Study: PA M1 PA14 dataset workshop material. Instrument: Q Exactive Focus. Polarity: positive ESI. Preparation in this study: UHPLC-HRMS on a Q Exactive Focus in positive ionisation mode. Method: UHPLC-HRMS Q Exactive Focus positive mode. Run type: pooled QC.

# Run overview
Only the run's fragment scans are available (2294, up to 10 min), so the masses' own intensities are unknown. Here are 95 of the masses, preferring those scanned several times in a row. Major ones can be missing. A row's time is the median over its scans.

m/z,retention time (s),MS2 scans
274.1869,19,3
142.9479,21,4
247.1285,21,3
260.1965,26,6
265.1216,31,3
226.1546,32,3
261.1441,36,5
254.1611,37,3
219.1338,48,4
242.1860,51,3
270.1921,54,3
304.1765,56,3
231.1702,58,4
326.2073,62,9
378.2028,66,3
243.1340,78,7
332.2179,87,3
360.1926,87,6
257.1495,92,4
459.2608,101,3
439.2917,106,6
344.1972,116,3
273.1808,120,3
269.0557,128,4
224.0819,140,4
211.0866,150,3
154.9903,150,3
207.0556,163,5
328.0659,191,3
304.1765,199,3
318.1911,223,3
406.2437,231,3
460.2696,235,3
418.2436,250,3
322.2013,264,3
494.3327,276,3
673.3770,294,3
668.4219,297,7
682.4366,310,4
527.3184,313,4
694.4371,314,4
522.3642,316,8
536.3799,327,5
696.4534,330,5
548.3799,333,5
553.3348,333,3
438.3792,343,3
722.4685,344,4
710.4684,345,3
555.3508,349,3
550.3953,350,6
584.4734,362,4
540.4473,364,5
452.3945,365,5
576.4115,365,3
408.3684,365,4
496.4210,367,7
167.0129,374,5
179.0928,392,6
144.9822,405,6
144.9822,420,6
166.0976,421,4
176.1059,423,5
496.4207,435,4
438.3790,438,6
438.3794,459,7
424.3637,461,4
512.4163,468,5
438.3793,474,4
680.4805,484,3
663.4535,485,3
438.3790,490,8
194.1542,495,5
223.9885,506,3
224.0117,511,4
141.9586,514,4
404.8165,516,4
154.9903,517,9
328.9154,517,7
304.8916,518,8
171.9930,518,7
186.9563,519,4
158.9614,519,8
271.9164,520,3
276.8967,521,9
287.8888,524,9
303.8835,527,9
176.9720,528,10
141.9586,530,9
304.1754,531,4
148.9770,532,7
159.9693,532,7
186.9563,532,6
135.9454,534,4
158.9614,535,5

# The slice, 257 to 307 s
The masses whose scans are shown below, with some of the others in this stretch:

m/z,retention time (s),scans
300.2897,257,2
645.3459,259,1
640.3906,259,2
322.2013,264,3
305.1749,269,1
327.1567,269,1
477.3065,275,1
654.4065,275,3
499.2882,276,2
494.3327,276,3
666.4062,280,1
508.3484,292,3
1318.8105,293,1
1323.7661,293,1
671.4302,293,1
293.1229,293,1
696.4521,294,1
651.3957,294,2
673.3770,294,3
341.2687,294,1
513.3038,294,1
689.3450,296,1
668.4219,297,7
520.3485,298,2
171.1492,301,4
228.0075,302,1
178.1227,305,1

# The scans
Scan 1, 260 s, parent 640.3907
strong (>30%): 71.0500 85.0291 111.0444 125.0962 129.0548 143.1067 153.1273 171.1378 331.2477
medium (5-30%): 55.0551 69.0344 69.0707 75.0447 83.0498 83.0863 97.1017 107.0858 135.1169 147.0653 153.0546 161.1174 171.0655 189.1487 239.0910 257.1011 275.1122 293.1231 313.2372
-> C30H58NO13+; most likely C30H54O13 as [M+NH4]+. No structure assigned.
Peak assignments:
- 55.0551: C4H7+
- 69.0344: C4H5O+
- 69.0707: C5H9+
- 71.0500: C4H7O+
- 75.0447: C3H7O2+
- 83.0498: C5H7O+
- 83.0863: C6H11+
- 85.0291: C4H5O2+
- 97.1017: C7H13+
- 107.0858: C8H11+
- 111.0444: C6H7O2+
- 125.0962: C8H13O+
- 129.0548: C6H9O3+
- 135.1169: C10H15+
- 143.1067: C8H15O2+
- 147.0653: C6H11O4+
- 153.0546: C8H9O3+
- 153.1273: C10H17O+
- 161.1174: C8H17O3+
- 171.0655: C8H11O4+
- 171.1378: C10H19O2+
- 189.1487: C10H21O3+
- 239.0910: C12H15O5+
- 257.1011: C12H17O6+
- 275.1122: C12H19O7+
- 293.1231: C12H21O8+
- 313.2372: C18H33O4+
- 331.2477: C18H35O5+
Structure candidates for C30H54O13 [M+NH4]+, most likely first:
- 10% CCCCCCCC(CC(=O)OC(CCCCC)CC(=O)O)OC1OC(C)C(O)C(O)C1OC1OC(C)C(O)C(O)C1O
- 6% CCCCCCCC(CC(=O)O)OC(=O)CC(CCCCC)OC1OC(C)C(O)C(O)C1OC1OC(C)C(O)C(O)C1O
- 84% none of these

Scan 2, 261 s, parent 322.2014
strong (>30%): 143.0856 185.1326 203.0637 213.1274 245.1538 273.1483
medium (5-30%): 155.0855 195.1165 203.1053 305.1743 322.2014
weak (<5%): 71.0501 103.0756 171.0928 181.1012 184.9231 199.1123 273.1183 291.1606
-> C18H28NO4+; most likely C18H24O4 as [M+NH4]+. No structure assigned.
Peak assignments:
- 143.0856: C11H11+
- 155.0855: C12H11+
- 185.1326: C14H17+
- 195.1165: C15H15+
- 213.1274: C15H17O+
- 245.1538: C16H21O2+
- 273.1483: C17H21O3+
- 305.1743: C18H25O4+
- 322.2014: C18H28NO4+ (precursor)

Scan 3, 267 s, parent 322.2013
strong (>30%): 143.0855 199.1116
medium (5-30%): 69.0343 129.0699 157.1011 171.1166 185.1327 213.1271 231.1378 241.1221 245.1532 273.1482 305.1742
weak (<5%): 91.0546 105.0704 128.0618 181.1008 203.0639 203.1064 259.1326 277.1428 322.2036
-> C18H28NO4+; most likely C18H24O4 as [M+NH4]+. No structure assigned.
Peak assignments:
- 69.0343: C4H5O+
- 105.0704: C8H9+
- 129.0699: C10H9+
- 143.0855: C11H11+
- 157.1011: C12H13+
- 171.1166: C13H15+
- 185.1327: C14H17+
- 213.1271: C15H17O+
- 231.1378: C15H19O2+
- 241.1221: C16H17O2+
- 245.1532: C16H21O2+
- 273.1482: C17H21O3+
- 305.1742: C18H25O4+
- 322.2036: C18H28NO4+ (precursor)
Structure candidates for C18H24O4 [M+NH4]+, most likely first:
- 6% CCC1(CC)c2ccccc2CC(C(=O)OC)C1C(=O)OC
- 5% COC(=O)C1Cc2ccccc2C(C)(C(C)C)C1C(=O)OC
- 3% COC(=O)CCCC1(CC(=O)OC)CCc2ccccc2C1
- 86% none of these

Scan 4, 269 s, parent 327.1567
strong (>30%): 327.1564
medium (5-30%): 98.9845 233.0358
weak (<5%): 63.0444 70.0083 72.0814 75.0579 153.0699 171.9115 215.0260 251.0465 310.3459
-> Composition C18H24NaO4+; not identified further. This ion alone may not settle the call.

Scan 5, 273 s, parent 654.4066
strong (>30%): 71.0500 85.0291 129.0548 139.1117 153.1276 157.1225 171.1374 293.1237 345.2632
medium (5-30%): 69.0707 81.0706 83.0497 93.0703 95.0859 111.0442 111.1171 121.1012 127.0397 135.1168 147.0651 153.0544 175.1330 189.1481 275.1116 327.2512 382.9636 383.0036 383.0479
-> C31H60NO13+; most likely C31H56O13 as [M+NH4]+. No structure assigned. Class: Fatty Acyls.
Peak assignments:
- 69.0707: C5H9+
- 71.0500: C4H7O+
- 81.0706: C6H9+
- 83.0497: C5H7O+
- 85.0291: C4H5O2+
- 93.0703: C7H9+
- 95.0859: C7H11+
- 111.0442: C6H7O2+
- 111.1171: C8H15+
- 121.1012: C9H13+
- 127.0397: C6H7O3+
- 129.0548: C6H9O3+
- 135.1168: C10H15+
- 139.1117: C9H15O+
- 147.0651: C6H11O4+
- 153.0544: C8H9O3+
- 153.1276: C10H17O+
- 157.1225: C9H17O2+
- 171.1374: C10H19O2+
- 175.1330: C9H19O3+
- 189.1481: C10H21O3+
- 275.1116: C12H19O7+
- 293.1237: C12H21O8+
- 345.2632: C19H37O5+

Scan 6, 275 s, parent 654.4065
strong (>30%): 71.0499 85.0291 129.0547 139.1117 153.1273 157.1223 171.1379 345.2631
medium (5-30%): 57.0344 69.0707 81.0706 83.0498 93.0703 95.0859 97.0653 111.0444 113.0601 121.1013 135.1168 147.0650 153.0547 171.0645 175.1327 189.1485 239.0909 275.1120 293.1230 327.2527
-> C31H60NO13+; most likely C31H56O13 as [M+NH4]+. No structure assigned. Class: Fatty Acyls.
Peak assignments:
- 57.0344: C3H5O+
- 69.0707: C5H9+
- 71.0499: C4H7O+
- 81.0706: C6H9+
- 83.0498: C5H7O+
- 85.0291: C4H5O2+
- 93.0703: C7H9+
- 95.0859: C7H11+
- 97.0653: C6H9O+
- 111.0444: C6H7O2+
- 113.0601: C6H9O2+
- 121.1013: C9H13+
- 129.0547: C6H9O3+
- 135.1168: C10H15+
- 139.1117: C9H15O+
- 147.0650: C6H11O4+
- 153.0547: C8H9O3+
- 153.1273: C10H17O+
- 157.1223: C9H17O2+
- 171.0645: C8H11O4+
- 171.1379: C10H19O2+
- 175.1327: C9H19O3+
- 189.1485: C10H21O3+
- 239.0909: C12H15O5+
- 275.1120: C12H19O7+
- 293.1230: C12H21O8+
- 327.2527: C19H35O4+
- 345.2631: C19H37O5+

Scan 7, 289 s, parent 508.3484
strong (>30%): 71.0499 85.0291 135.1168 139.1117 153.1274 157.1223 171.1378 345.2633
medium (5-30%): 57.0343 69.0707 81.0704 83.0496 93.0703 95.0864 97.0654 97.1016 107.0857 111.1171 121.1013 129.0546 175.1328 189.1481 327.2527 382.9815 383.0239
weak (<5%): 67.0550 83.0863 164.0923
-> C25H50NO9+; most likely C25H46O9 as [M+NH4]+. No structure assigned. Class: Fatty Acyls.
Peak assignments:
- 57.0343: C3H5O+
- 69.0707: C5H9+
- 71.0499: C4H7O+
- 81.0704: C6H9+
- 83.0496: C5H7O+
- 83.0863: C6H11+
- 85.0291: C4H5O2+
- 93.0703: C7H9+
- 95.0864: C7H11+
- 97.0654: C6H9O+
- 97.1016: C7H13+
- 107.0857: C8H11+
- 111.1171: C8H15+
- 121.1013: C9H13+
- 129.0546: C6H9O3+
- 135.1168: C10H15+
- 139.1117: C9H15O+
- 153.1274: C10H17O+
- 157.1223: C9H17O2+
- 164.0923: C6H14NO4+
- 171.1378: C10H19O2+
- 175.1328: C9H19O3+
- 189.1481: C10H21O3+
- 327.2527: C19H35O4+
- 345.2633: C19H37O5+
Structure candidates for C25H46O9 [M+NH4]+, most likely first:
- 13% CCCCCCCC(CC(=O)O)OC(=O)CC(CCCCCC)OC1OC(C)C(O)C(O)C1O
- 5% CCCCCCCC(CC(=O)OC(CCCCCC)CC(=O)O)OC1OC(C)C(O)C(O)C1O (in silico)
- 82% none of these

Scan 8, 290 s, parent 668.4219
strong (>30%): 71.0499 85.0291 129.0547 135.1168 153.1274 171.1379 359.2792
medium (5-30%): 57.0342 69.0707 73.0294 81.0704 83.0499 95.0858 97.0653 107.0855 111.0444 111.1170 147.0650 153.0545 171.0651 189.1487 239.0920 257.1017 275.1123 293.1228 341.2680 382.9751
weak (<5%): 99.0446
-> C32H62NO13+; most likely C32H58O13 as [M+NH4]+. No structure assigned.
Peak assignments:
- 57.0342: C3H5O+
- 69.0707: C5H9+
- 71.0499: C4H7O+
- 73.0294: C3H5O2+
- 81.0704: C6H9+
- 83.0499: C5H7O+
- 85.0291: C4H5O2+
- 95.0858: C7H11+
- 97.0653: C6H9O+
- 107.0855: C8H11+
- 111.0444: C6H7O2+
- 111.1170: C8H15+
- 129.0547: C6H9O3+
- 135.1168: C10H15+
- 147.0650: C6H11O4+
- 153.0545: C8H9O3+
- 153.1274: C10H17O+
- 171.0651: C8H11O4+
- 171.1379: C10H19O2+
- 189.1487: C10H21O3+
- 239.0920: C12H15O5+
- 257.1017: C12H17O6+
- 275.1123: C12H19O7+
- 293.1228: C12H21O8+
- 341.2680: C20H37O4+
- 359.2792: C20H39O5+
Structure candidates for C32H58O13 [M+NH4]+, most likely first:
- 33% Rha-Rha-C10-C10, CCCCCCCC(CC(=O)O)OC(=O)CC(CCCCCCC)OC1OC(C)C(O)C(O)C1OC1OC(C)C(O)C(O)C1O
- 6% CCCCCCCC(CC(=O)O)OC(=O)CC(CCCCCCC)OC1OC(C)C(O)C(OC2OC(C)C(O)C(O)C2O)C1O
- 61% none of these

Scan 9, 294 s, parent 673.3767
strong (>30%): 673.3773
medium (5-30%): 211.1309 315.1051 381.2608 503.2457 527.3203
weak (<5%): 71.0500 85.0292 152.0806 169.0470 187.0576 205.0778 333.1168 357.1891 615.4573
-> Comes out with scan 8, and the two masses fit one molecule, C32H58O13, as [M+NH4]+ there and [M+Na]+ here. [M+Na]+ of C32H58O13; a weak lead is Rha-Rha-C10-C10, CCCCCCCC(CC(=O)O)OC(=O)CC(CCCCCCC)OC1OC(C)C(O)C(O)C1OC1OC(C)C(O)C(O)C1O or something close to it. Class: Fatty Acyls.
Peak assignments:
- 85.0292: C4H5O2+
- 169.0470: C6H10NaO4+
- 211.1309: C10H20NaO3+
- 315.1051: C12H20NaO8+
- 357.1891: C16H30NaO7+
- 381.2608: C20H38NaO5+
- 503.2457: C22H40NaO11+
- 527.3203: C26H48NaO9+
- 673.3773: C32H58NaO13+ (precursor)

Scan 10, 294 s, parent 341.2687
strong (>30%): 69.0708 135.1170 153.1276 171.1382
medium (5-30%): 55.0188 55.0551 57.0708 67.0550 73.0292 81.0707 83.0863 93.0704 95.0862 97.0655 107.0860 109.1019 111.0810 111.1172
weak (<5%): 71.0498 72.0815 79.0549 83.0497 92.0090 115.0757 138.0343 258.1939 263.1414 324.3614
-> Composition C20H37O4+; not identified further.
Peak assignments:
- 55.0188: C3H3O+
- 55.0551: C4H7+
- 57.0708: C4H9+
- 67.0550: C5H7+
- 69.0708: C5H9+
- 71.0498: C4H7O+
- 73.0292: C3H5O2+
- 81.0707: C6H9+
- 83.0863: C6H11+
- 93.0704: C7H9+
- 95.0862: C7H11+
- 97.0655: C6H9O+
- 107.0860: C8H11+
- 109.1019: C8H13+
- 111.0810: C7H11O+
- 111.1172: C8H15+
- 135.1170: C10H15+
- 153.1276: C10H17O+
- 171.1382: C10H19O2+

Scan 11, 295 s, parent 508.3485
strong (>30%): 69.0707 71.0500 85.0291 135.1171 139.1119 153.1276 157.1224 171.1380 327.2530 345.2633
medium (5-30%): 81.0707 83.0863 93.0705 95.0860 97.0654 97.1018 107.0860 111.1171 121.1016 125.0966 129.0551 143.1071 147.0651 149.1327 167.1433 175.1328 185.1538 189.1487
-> C25H50NO9+; most likely C25H46O9 as [M+NH4]+. No structure assigned. Class: Fatty Acyls.
Peak assignments:
- 69.0707: C5H9+
- 71.0500: C4H7O+
- 81.0707: C6H9+
- 83.0863: C6H11+
- 85.0291: C4H5O2+
- 93.0705: C7H9+
- 95.0860: C7H11+
- 97.0654: C6H9O+
- 97.1018: C7H13+
- 107.0860: C8H11+
- 111.1171: C8H15+
- 121.1016: C9H13+
- 125.0966: C8H13O+
- 129.0551: C6H9O3+
- 135.1171: C10H15+
- 139.1119: C9H15O+
- 143.1071: C8H15O2+
- 147.0651: C6H11O4+
- 149.1327: C11H17+
- 153.1276: C10H17O+
- 157.1224: C9H17O2+
- 167.1433: C11H19O+
- 171.1380: C10H19O2+
- 175.1328: C9H19O3+
- 185.1538: C11H21O2+
- 189.1487: C10H21O3+
- 327.2530: C19H35O4+
- 345.2633: C19H37O5+
Structure candidates for C25H46O9 [M+NH4]+, most likely first:
- 13% CCCCCCCC(CC(=O)O)OC(=O)CC(CCCCCC)OC1OC(C)C(O)C(O)C1O
- 5% CCCCCCCC(CC(=O)OC(CCCCCC)CC(=O)O)OC1OC(C)C(O)C(O)C1O (in silico)
- 82% none of these

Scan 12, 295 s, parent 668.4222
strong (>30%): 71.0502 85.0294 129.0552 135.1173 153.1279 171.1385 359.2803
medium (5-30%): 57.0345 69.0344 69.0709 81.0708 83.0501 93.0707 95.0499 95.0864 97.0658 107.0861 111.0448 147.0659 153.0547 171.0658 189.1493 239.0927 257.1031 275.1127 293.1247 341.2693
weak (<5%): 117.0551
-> Comes out with scan 9, and together they fit one molecule, C32H58O13, as [M+Na]+ there and [M+NH4]+ here. That would make the ion C32H62NO13+.
Peak assignments:
- 57.0345: C3H5O+
- 69.0344: C4H5O+
- 69.0709: C5H9+
- 71.0502: C4H7O+
- 81.0708: C6H9+
- 83.0501: C5H7O+
- 85.0294: C4H5O2+
- 93.0707: C7H9+
- 95.0499: C6H7O+
- 95.0864: C7H11+
- 97.0658: C6H9O+
- 107.0861: C8H11+
- 111.0448: C6H7O2+
- 117.0551: C5H9O3+
- 129.0552: C6H9O3+
- 135.1173: C10H15+
- 147.0659: C6H11O4+
- 153.0547: C8H9O3+
- 153.1279: C10H17O+
- 171.0658: C8H11O4+
- 171.1385: C10H19O2+
- 189.1493: C10H21O3+
- 239.0927: C12H15O5+
- 257.1031: C12H17O6+
- 275.1127: C12H19O7+
- 293.1247: C12H21O8+
- 341.2693: C20H37O4+
- 359.2803: C20H39O5+
Structure candidates for C32H58O13 [M+NH4]+, most likely first:
- 33% Rha-Rha-C10-C10, CCCCCCCC(CC(=O)O)OC(=O)CC(CCCCCCC)OC1OC(C)C(O)C(O)C1OC1OC(C)C(O)C(O)C1O
- 6% CCCCCCCC(CC(=O)O)OC(=O)CC(CCCCCCC)OC1OC(C)C(O)C(OC2OC(C)C(O)C(O)C2O)C1O
- 61% none of these

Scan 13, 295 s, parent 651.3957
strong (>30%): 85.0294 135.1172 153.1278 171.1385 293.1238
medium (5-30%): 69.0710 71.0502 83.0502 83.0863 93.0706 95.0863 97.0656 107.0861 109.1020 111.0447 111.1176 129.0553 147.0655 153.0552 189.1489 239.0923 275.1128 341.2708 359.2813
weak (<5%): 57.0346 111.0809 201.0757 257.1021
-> Elutes with scan 9, and together they fit one molecule, C32H58O13, as [M+Na]+ there and [M+H]+ here. So this ion is probably C32H59O13+.
Peak assignments:
- 69.0710: C5H9+
- 71.0502: C4H7O+
- 83.0502: C5H7O+
- 83.0863: C6H11+
- 85.0294: C4H5O2+
- 93.0706: C7H9+
- 95.0863: C7H11+
- 97.0656: C6H9O+
- 107.0861: C8H11+
- 109.1020: C8H13+
- 111.0447: C6H7O2+
- 111.1176: C8H15+
- 129.0553: C6H9O3+
- 135.1172: C10H15+
- 147.0655: C6H11O4+
- 153.0552: C8H9O3+
- 153.1278: C10H17O+
- 171.1385: C10H19O2+
- 189.1489: C10H21O3+
- 239.0923: C12H15O5+
- 275.1128: C12H19O7+
- 293.1238: C12H21O8+
- 341.2708: C20H37O4+
- 359.2813: C20H39O5+
Structure candidates for C32H58O13 [M+H]+, most likely first:
- 20% Rha-Rha-C10-C10, CCCCCCCC(CC(=O)O)OC(=O)CC(CCCCCCC)OC1OC(C)C(O)C(O)C1OC1OC(C)C(O)C(O)C1O
- 5% CCCCCCCC(CC(=O)O)OC(=O)CC(CCCCCCC)OC1OC(C)C(O)C(OC2OC(C)C(O)C(O)C2O)C1O
- 75% none of these

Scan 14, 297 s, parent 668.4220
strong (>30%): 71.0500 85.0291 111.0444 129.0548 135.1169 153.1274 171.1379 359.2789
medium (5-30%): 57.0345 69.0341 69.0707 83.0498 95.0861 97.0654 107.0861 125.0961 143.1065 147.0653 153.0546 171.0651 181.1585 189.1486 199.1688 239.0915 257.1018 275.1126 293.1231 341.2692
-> Comes out with scan 9, and the two masses fit one molecule, C32H58O13, as [M+Na]+ there and [M+NH4]+ here. So this ion is probably C32H62NO13+.
Peak assignments:
- 57.0345: C3H5O+
- 69.0341: C4H5O+
- 69.0707: C5H9+
- 71.0500: C4H7O+
- 83.0498: C5H7O+
- 85.0291: C4H5O2+
- 95.0861: C7H11+
- 97.0654: C6H9O+
- 107.0861: C8H11+
- 111.0444: C6H7O2+
- 125.0961: C8H13O+
- 129.0548: C6H9O3+
- 135.1169: C10H15+
- 143.1065: C8H15O2+
- 147.0653: C6H11O4+
- 153.0546: C8H9O3+
- 153.1274: C10H17O+
- 171.0651: C8H11O4+
- 171.1379: C10H19O2+
- 181.1585: C12H21O+
- 189.1486: C10H21O3+
- 199.1688: C12H23O2+
- 239.0915: C12H15O5+
- 257.1018: C12H17O6+
- 275.1126: C12H19O7+
- 293.1231: C12H21O8+
- 341.2692: C20H37O4+
- 359.2789: C20H39O5+
Structure candidates for C32H58O13 [M+NH4]+, most likely first:
- 33% Rha-Rha-C10-C10, CCCCCCCC(CC(=O)O)OC(=O)CC(CCCCCCC)OC1OC(C)C(O)C(O)C1OC1OC(C)C(O)C(O)C1O
- 6% CCCCCCCC(CC(=O)O)OC(=O)CC(CCCCCCC)OC1OC(C)C(O)C(OC2OC(C)C(O)C(O)C2O)C1O
- 61% none of these

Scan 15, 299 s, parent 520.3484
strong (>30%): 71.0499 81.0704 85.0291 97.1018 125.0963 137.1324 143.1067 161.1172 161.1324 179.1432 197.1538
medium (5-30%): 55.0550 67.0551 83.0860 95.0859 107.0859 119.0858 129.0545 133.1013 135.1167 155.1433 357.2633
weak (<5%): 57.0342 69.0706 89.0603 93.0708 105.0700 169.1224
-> C26H50NO9+; most likely C26H46O9 as [M+NH4]+. No structure assigned.
Peak assignments:
- 55.0550: C4H7+
- 57.0342: C3H5O+
- 67.0551: C5H7+
- 69.0706: C5H9+
- 71.0499: C4H7O+
- 81.0704: C6H9+
- 83.0860: C6H11+
- 85.0291: C4H5O2+
- 95.0859: C7H11+
- 97.1018: C7H13+
- 107.0859: C8H11+
- 119.0858: C9H11+
- 125.0963: C8H13O+
- 129.0545: C6H9O3+
- 133.1013: C10H13+
- 135.1167: C10H15+
- 137.1324: C10H17+
- 143.1067: C8H15O2+
- 155.1433: C10H19O+
- 161.1172: C8H17O3+
- 161.1324: C12H17+
- 169.1224: C10H17O2+
- 179.1432: C12H19O+
- 197.1538: C12H21O2+
- 357.2633: C20H37O5+

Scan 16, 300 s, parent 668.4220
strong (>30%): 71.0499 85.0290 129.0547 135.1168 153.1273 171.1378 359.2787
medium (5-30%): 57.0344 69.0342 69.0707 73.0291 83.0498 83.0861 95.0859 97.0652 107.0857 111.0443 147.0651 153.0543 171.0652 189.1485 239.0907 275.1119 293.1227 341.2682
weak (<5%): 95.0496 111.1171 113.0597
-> Elutes with scan 9, and the two masses fit one molecule, C32H58O13, as [M+Na]+ there and [M+NH4]+ here. The ion is then C32H62NO13+.
Peak assignments:
- 57.0344: C3H5O+
- 69.0342: C4H5O+
- 69.0707: C5H9+
- 71.0499: C4H7O+
- 73.0291: C3H5O2+
- 83.0498: C5H7O+
- 83.0861: C6H11+
- 85.0290: C4H5O2+
- 95.0496: C6H7O+
- 95.0859: C7H11+
- 97.0652: C6H9O+
- 107.0857: C8H11+
- 111.0443: C6H7O2+
- 111.1171: C8H15+
- 113.0597: C6H9O2+
- 129.0547: C6H9O3+
- 135.1168: C10H15+
- 147.0651: C6H11O4+
- 153.0543: C8H9O3+
- 153.1273: C10H17O+
- 171.0652: C8H11O4+
- 171.1378: C10H19O2+
- 189.1485: C10H21O3+
- 239.0907: C12H15O5+
- 275.1119: C12H19O7+
- 293.1227: C12H21O8+
- 341.2682: C20H37O4+
- 359.2787: C20H39O5+
Structure candidates for C32H58O13 [M+NH4]+, most likely first:
- 33% Rha-Rha-C10-C10, CCCCCCCC(CC(=O)O)OC(=O)CC(CCCCCCC)OC1OC(C)C(O)C(O)C1OC1OC(C)C(O)C(O)C1O
- 6% CCCCCCCC(CC(=O)O)OC(=O)CC(CCCCCCC)OC1OC(C)C(O)C(OC2OC(C)C(O)C(O)C2O)C1O
- 61% none of these

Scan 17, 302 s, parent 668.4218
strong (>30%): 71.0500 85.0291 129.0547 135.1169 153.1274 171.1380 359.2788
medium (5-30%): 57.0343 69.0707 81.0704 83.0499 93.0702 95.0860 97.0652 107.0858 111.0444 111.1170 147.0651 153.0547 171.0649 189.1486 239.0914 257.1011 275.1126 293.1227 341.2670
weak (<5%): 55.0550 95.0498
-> Appears at about the same time as scan 9, and the two masses fit one molecule, C32H58O13, as [M+Na]+ there and [M+NH4]+ here. That would make the ion C32H62NO13+.
Peak assignments:
- 57.0343: C3H5O+
- 69.0707: C5H9+
- 71.0500: C4H7O+
- 81.0704: C6H9+
- 83.0499: C5H7O+
- 85.0291: C4H5O2+
- 93.0702: C7H9+
- 95.0860: C7H11+
- 97.0652: C6H9O+
- 107.0858: C8H11+
- 111.0444: C6H7O2+
- 111.1170: C8H15+
- 129.0547: C6H9O3+
- 135.1169: C10H15+
- 147.0651: C6H11O4+
- 153.0547: C8H9O3+
- 153.1274: C10H17O+
- 171.0649: C8H11O4+
- 171.1380: C10H19O2+
- 189.1486: C10H21O3+
- 239.0914: C12H15O5+
- 257.1011: C12H17O6+
- 275.1126: C12H19O7+
- 293.1227: C12H21O8+
- 359.2788: C20H39O5+
Structure candidates for C32H58O13 [M+NH4]+, most likely first:
- 33% Rha-Rha-C10-C10, CCCCCCCC(CC(=O)O)OC(=O)CC(CCCCCCC)OC1OC(C)C(O)C(O)C1OC1OC(C)C(O)C(O)C1O
- 6% CCCCCCCC(CC(=O)O)OC(=O)CC(CCCCCCC)OC1OC(C)C(O)C(OC2OC(C)C(O)C(O)C2O)C1O
- 61% none of these

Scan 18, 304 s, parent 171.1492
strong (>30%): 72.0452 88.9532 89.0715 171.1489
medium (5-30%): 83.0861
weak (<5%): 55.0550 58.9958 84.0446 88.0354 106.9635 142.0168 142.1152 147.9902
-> Tentatively 3-Cyclohexyl-1,1-dimethylurea, CN(C)C(=O)NC1CCCCC1 (C9H18N2O, [M+H]+).
Peak assignments:
- 55.0550: C4H7+
- 72.0452: C3H6NO+
- 83.0861: C6H11+
- 89.0715: C3H9N2O+
- 171.1489: C9H19N2O+ (precursor)
Structure candidates for C9H18N2O [M+H]+, most likely first:
- 56% 3-Cyclohexyl-1,1-dimethylurea, CN(C)C(=O)NC1CCCCC1
- 44% none of these

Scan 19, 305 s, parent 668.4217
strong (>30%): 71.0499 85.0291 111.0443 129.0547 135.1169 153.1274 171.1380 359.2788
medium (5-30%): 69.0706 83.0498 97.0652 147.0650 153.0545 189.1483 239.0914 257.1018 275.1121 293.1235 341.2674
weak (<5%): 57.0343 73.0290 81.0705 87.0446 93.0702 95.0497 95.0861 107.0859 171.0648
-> Comes out with scan 9, and together they fit one molecule, C32H58O13, as [M+Na]+ there and [M+NH4]+ here. The ion is then C32H62NO13+.
Peak assignments:
- 57.0343: C3H5O+
- 69.0706: C5H9+
- 71.0499: C4H7O+
- 73.0290: C3H5O2+
- 81.0705: C6H9+
- 83.0498: C5H7O+
- 85.0291: C4H5O2+
- 87.0446: C4H7O2+
- 93.0702: C7H9+
- 95.0861: C7H11+
- 97.0652: C6H9O+
- 111.0443: C6H7O2+
- 129.0547: C6H9O3+
- 135.1169: C10H15+
- 147.0650: C6H11O4+
- 153.0545: C8H9O3+
- 153.1274: C10H17O+
- 171.0648: C8H11O4+
- 171.1380: C10H19O2+
- 189.1483: C10H21O3+
- 239.0914: C12H15O5+
- 257.1018: C12H17O6+
- 275.1121: C12H19O7+
- 293.1235: C12H21O8+
- 359.2788: C20H39O5+
Structure candidates for C32H58O13 [M+NH4]+, most likely first:
- 33% Rha-Rha-C10-C10, CCCCCCCC(CC(=O)O)OC(=O)CC(CCCCCCC)OC1OC(C)C(O)C(O)C1OC1OC(C)C(O)C(O)C1O
- 6% CCCCCCCC(CC(=O)O)OC(=O)CC(CCCCCCC)OC1OC(C)C(O)C(OC2OC(C)C(O)C(O)C2O)C1O
- 61% none of these

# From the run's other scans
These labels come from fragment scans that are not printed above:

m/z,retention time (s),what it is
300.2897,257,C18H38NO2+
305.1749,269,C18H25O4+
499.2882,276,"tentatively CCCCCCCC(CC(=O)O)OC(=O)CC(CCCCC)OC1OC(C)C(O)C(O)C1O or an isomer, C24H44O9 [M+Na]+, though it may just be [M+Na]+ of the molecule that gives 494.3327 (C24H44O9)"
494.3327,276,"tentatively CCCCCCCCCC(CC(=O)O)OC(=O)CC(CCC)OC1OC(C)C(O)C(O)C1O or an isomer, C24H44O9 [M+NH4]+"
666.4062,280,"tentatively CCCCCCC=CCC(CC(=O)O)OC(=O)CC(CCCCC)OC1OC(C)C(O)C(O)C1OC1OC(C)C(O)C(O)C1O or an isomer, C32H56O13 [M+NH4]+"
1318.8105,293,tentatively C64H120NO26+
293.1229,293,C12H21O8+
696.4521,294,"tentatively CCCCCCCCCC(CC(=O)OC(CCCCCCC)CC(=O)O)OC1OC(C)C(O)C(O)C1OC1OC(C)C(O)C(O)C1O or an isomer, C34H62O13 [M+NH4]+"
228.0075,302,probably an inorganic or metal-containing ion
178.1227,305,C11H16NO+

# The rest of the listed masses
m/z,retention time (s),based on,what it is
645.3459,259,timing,probably [M+Na]+ of the molecule that gives 640.3906 (C30H54O13)
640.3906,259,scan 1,probably C30H54O13 [M+NH4]+
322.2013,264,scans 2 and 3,probably C18H24O4 [M+NH4]+
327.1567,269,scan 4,probably C18H24NaO4+
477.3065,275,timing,probably [M+H]+ of the molecule that gives 494.3327 (C24H44O9)
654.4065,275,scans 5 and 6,probably C31H56O13 [M+NH4]+
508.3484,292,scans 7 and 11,probably C25H46O9 [M+NH4]+
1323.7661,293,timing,probably [2M+Na]+ of the molecule that gives 673.3770 (tentatively Rha-Rha-C10-C10 or an isomer)
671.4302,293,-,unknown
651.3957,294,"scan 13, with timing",probably [M+H]+ of the molecule that gives 673.3770 (tentatively Rha-Rha-C10-C10 or an isomer)
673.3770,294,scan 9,"tentatively Rha-Rha-C10-C10 or an isomer, C32H58O13 [M+Na]+"
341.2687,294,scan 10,C20H37O4+
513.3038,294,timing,probably [M+Na]+ of the molecule that gives 508.3484 (C25H46O9)
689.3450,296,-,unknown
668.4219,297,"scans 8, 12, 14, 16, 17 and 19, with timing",probably [M+NH4]+ of the molecule that gives 673.3770 (tentatively Rha-Rha-C10-C10 or an isomer)
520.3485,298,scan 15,probably C26H46O9 [M+NH4]+
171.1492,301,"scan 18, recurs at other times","tentatively 3-Cyclohexyl-1,1-dimethylurea, C9H18N2O [M+H]+ (perhaps background, or a peak's tail)"

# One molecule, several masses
- At 259 s, 2 masses probably come from one molecule, C30H54O13: 640.3906 [M+NH4]+ and 645.3459 [M+Na]+.
- At 276 s, 2 masses probably come from one molecule, tentatively CCCCCCCCCC(CC(=O)O)OC(=O)CC(CCC)OC1OC(C)C(O)C(O)C1O or an isomer (C24H44O9): 494.3327 [M+NH4]+ and 477.3065 [M+H]+.
- At 292 s, 2 masses probably come from one molecule, C25H46O9: 508.3484 [M+NH4]+ and 513.3038 [M+Na]+.
- At 294 s, 4 masses probably come from one molecule, tentatively Rha-Rha-C10-C10 or an isomer (C32H58O13): 673.3770 [M+Na]+, 651.3957 [M+H]+, 668.4219 [M+NH4]+ and 1323.7661 [2M+Na]+.